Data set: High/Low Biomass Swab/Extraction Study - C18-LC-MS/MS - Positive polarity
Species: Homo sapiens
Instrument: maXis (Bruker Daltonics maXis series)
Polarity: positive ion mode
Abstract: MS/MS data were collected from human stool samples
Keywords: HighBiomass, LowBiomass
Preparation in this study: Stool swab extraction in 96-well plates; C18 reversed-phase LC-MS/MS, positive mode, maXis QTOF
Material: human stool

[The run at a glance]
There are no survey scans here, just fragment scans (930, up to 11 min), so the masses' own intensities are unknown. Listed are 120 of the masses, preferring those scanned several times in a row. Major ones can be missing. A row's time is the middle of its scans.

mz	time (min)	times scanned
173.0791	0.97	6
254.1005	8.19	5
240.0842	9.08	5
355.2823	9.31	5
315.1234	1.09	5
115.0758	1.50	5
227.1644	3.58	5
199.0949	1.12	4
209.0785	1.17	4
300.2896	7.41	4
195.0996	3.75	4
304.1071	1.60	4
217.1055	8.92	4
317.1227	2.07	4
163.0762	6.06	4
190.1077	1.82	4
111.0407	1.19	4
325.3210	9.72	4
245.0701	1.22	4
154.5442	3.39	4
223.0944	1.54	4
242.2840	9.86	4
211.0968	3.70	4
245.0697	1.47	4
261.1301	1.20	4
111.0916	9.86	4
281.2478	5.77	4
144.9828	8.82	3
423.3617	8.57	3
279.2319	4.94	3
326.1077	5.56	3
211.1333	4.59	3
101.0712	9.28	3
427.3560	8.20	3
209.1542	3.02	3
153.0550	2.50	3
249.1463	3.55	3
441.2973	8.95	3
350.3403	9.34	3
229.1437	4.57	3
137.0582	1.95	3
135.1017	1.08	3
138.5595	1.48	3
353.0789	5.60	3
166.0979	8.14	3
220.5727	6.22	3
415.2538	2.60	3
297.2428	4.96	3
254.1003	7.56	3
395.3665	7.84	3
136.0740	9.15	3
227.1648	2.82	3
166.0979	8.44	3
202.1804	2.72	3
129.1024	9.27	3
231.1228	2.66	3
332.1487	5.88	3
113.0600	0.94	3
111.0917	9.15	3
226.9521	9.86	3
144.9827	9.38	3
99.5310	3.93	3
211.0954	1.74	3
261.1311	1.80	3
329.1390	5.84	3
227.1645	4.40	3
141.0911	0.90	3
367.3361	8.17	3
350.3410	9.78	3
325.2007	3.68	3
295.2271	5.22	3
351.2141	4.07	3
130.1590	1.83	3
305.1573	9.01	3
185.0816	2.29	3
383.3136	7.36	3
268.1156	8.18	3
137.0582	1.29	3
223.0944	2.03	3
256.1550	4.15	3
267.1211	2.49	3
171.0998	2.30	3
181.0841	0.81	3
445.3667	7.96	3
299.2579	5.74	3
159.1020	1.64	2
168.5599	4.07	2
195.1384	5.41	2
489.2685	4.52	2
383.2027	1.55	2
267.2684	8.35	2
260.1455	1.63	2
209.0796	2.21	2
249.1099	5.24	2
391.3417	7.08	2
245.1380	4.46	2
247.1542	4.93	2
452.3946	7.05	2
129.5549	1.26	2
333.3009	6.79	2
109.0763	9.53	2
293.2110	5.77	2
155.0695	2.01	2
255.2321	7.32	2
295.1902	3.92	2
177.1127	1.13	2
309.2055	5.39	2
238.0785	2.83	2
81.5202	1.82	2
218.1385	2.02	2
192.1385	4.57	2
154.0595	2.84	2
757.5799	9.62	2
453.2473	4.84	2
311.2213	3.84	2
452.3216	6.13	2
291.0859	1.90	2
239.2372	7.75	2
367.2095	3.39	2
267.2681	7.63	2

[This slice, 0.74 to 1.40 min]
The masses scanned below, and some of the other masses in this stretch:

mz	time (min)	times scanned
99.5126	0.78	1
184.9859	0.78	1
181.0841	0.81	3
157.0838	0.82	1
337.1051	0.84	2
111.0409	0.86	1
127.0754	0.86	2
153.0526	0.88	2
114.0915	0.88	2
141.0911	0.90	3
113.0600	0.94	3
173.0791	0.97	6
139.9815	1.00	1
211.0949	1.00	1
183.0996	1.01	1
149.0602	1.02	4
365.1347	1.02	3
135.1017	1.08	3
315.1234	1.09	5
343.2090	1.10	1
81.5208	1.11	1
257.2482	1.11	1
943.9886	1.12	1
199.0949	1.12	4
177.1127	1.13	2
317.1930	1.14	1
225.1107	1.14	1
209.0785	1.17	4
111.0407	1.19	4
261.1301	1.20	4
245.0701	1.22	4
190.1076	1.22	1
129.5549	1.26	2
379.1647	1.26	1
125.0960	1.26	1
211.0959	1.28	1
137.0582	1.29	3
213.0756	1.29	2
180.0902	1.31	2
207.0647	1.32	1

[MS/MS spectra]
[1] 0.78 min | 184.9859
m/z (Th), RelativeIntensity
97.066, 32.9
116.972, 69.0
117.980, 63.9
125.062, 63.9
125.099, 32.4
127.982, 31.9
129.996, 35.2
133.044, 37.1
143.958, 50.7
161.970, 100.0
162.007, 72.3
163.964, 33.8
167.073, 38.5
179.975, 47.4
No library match. Formula: undetermined.

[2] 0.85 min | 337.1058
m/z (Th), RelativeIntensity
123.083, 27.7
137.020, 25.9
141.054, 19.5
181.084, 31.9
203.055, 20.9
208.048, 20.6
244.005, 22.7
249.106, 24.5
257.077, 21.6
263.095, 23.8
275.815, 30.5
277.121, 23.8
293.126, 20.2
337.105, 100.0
Composition C18H18NaO5+; not identified further. Another ion of the same compound would help confirm this. Much of the strong signal is not assigned to this ion.

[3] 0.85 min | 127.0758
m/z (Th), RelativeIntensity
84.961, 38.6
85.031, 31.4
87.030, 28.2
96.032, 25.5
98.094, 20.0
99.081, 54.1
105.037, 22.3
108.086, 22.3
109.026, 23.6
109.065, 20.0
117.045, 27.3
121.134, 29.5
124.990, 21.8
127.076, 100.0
Composition C7H11O2+; not identified further.

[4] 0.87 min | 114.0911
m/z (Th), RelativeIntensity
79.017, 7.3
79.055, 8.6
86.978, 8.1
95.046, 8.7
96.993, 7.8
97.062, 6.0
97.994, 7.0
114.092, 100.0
Tentative composition C6H12NO+.

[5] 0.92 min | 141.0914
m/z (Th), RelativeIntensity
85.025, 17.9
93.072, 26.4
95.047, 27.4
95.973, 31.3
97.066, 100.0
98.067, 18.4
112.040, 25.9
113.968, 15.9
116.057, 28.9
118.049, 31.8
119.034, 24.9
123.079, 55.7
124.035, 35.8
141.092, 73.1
Tentative composition C8H13O2+.

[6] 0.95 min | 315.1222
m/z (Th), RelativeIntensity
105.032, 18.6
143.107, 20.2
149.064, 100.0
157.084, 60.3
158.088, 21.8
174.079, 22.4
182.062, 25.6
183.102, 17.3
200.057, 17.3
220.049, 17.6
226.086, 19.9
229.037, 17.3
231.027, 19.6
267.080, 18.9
Tentative composition C18H19O5+. This scan alone may not settle the call. Much of the strong signal is not assigned to this ion.

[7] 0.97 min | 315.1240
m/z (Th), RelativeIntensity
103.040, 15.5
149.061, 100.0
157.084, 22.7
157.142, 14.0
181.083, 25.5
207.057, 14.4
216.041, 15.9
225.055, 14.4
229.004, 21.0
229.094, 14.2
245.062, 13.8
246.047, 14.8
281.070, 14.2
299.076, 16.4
Tentative composition C18H19O5+. Much of the strong signal is not assigned to this ion.

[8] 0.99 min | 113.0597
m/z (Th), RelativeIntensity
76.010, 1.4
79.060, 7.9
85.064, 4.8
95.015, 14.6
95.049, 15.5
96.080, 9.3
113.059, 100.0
Likely formula C6H8O2 ([M+H]+, ion C6H9O2+).

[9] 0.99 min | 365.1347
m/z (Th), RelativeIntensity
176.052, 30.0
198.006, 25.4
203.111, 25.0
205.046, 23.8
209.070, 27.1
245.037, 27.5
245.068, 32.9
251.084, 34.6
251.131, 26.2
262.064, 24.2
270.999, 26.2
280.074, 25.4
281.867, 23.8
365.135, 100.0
Tentative composition C20H22NaO5+. Another ion of the same compound would help confirm this. Much of the strong signal is not assigned to this ion.

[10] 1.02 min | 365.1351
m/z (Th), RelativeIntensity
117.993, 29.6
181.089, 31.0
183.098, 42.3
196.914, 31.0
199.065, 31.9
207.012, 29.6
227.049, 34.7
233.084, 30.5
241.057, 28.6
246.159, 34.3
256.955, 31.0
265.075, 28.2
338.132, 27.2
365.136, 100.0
Tentative composition C20H22NaO5+. Another ion of the same compound would help confirm this. Much of the strong signal is not assigned to this ion.

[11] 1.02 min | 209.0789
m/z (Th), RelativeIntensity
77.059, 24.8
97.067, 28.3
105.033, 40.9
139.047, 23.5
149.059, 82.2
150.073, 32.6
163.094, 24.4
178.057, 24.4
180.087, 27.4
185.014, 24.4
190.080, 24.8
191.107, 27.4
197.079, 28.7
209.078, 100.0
Tentative composition C9H14NaO4+. Much of the strong signal is not assigned to this ion.

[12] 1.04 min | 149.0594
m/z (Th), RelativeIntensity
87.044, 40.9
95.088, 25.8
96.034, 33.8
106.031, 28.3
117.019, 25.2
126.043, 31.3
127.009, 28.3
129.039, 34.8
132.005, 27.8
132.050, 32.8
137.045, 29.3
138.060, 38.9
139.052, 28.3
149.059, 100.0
Tentative composition C9H9O2+. This scan alone may not settle the call. Much of the strong signal is not assigned to this ion.

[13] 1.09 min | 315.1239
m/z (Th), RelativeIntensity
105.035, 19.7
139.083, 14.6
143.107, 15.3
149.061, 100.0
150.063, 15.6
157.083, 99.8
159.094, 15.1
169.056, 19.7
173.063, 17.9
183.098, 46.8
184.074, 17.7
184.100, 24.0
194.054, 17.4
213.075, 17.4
Tentative composition C18H19O5+. This scan alone may not settle the call. Much of the strong signal is not assigned to this ion.

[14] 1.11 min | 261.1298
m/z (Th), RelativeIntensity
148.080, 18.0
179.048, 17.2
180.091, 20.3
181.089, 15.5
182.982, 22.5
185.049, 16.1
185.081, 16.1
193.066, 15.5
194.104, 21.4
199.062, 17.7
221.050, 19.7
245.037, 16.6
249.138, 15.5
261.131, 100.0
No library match. Formula: undetermined. Losses from the precursor: C5H8 to 193.066.

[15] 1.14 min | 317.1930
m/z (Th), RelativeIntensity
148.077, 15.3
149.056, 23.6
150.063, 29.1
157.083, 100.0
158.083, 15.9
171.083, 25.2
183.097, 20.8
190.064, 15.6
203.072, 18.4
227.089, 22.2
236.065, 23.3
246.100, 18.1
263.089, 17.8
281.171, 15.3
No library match. Formula: undetermined. Losses from the precursor: 2 H2O to 281.171.

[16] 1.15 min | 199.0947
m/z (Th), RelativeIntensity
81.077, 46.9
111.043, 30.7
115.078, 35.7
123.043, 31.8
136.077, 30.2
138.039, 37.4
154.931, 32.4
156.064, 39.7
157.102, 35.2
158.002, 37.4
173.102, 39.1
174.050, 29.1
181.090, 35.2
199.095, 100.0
Tentative composition C8H16NaO4+. Another ion of the same compound would help confirm this. Much of the strong signal is not assigned to this ion.

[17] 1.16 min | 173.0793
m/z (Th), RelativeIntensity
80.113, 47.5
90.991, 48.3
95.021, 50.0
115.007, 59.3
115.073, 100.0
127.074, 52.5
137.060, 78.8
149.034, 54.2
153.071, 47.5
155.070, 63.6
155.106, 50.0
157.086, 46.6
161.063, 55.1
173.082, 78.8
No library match. Formula: undetermined. Losses from the precursor: CH2O2 to 127.074.

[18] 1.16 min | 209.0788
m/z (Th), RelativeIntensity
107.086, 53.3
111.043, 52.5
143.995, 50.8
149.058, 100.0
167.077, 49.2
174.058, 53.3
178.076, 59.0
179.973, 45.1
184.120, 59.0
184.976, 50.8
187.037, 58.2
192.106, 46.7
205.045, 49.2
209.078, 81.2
Tentative composition C9H14NaO4+. Another ion of the same compound would help confirm this. Much of the strong signal is not assigned to this ion.

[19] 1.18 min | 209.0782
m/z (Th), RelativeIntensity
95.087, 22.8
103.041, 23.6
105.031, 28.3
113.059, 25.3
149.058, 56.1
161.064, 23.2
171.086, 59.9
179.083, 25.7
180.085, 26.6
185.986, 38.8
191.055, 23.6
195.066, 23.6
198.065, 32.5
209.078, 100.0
Tentative composition C9H14NaO4+. Another ion of the same compound would help confirm this. Much of the strong signal is not assigned to this ion.

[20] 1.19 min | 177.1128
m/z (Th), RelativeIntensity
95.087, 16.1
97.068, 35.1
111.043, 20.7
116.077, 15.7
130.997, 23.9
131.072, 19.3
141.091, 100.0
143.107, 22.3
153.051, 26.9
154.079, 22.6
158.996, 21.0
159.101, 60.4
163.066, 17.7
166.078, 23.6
Tentative composition C8H17O4+. Much of the strong signal is not assigned to this ion.

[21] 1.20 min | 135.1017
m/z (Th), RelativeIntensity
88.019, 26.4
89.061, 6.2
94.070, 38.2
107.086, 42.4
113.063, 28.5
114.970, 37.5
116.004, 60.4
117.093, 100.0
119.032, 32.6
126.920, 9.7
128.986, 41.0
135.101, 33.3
Tentative composition C6H15O3+. Much of the strong signal is not assigned to this ion.

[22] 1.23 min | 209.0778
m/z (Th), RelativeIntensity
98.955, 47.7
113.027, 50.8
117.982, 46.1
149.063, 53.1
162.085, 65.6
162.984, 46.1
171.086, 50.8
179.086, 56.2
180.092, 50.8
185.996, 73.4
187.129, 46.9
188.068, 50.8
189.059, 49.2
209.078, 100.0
Tentative composition C9H14NaO4+. Another ion of the same compound would help confirm this. Much of the strong signal is not assigned to this ion.

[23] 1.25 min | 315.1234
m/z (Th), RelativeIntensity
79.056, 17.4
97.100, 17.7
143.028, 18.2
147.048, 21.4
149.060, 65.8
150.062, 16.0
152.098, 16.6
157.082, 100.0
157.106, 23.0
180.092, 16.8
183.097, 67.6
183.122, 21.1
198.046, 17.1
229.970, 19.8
Tentative composition C18H19O5+. This scan alone may not settle the call. Much of the strong signal is not assigned to this ion.

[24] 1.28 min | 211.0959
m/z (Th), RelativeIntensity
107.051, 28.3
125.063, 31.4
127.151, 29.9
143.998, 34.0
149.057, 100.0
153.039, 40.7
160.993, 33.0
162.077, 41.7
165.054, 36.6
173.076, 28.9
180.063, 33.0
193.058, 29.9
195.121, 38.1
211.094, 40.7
Composition C11H15O4+; not identified further. This scan alone may not settle the call. Much of the strong signal is not assigned to this ion.

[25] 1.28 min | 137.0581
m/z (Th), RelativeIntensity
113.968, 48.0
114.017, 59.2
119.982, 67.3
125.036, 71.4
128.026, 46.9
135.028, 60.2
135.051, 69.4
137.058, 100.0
Tentative composition C6H10NaO2+. Another ion of the same compound would help confirm this.

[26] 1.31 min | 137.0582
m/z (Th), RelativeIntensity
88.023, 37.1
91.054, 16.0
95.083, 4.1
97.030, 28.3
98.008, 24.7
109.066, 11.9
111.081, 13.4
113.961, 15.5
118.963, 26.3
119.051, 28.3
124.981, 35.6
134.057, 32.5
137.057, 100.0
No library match. Formula: undetermined. Losses from the precursor: CH2O2 to 91.054.

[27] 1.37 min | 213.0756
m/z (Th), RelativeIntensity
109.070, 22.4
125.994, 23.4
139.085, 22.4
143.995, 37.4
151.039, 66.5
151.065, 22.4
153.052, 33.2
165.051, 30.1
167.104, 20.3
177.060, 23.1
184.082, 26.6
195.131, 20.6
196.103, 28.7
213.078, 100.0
Tentative composition C10H13O5+. Much of the strong signal is not assigned to this ion.

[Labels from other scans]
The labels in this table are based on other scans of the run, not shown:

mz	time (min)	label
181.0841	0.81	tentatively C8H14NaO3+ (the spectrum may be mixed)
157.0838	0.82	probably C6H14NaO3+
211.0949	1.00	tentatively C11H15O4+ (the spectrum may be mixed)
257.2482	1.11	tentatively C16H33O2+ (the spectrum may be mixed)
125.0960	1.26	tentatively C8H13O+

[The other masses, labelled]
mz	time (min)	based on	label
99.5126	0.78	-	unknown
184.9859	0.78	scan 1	unknown
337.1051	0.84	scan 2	probably C18H18NaO5+ (the spectrum may be mixed)
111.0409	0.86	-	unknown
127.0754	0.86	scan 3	probably C7H11O2+
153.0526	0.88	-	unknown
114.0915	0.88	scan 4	tentatively C6H12NO+
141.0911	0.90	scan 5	tentatively C8H13O2+
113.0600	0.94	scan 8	probably C6H8O2 [M+H]+
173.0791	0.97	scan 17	unknown
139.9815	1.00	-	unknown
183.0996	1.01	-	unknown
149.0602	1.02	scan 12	tentatively C9H9O2+ (the spectrum may be mixed)
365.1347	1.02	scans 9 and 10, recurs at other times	tentatively C20H22NaO5+ (the spectrum may be mixed) (perhaps background, or a peak's tail)
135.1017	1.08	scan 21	tentatively C6H15O3+ (the spectrum may be mixed)
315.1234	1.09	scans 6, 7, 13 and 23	tentatively C18H19O5+ (the spectrum may be mixed)
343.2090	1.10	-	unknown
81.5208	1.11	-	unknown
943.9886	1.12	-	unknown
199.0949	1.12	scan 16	tentatively C8H16NaO4+ (the spectrum may be mixed)
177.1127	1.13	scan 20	tentatively C8H17O4+ (the spectrum may be mixed)
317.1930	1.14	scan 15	unknown
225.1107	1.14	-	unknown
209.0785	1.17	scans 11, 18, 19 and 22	tentatively C9H14NaO4+ (the spectrum may be mixed)
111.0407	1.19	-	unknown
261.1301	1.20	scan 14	unknown
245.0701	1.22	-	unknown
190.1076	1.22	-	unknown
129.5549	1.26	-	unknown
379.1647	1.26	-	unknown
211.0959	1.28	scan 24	probably C11H15O4+ (the spectrum may be mixed)
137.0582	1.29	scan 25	tentatively C6H10NaO2+
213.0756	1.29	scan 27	tentatively C10H13O5+ (the spectrum may be mixed)
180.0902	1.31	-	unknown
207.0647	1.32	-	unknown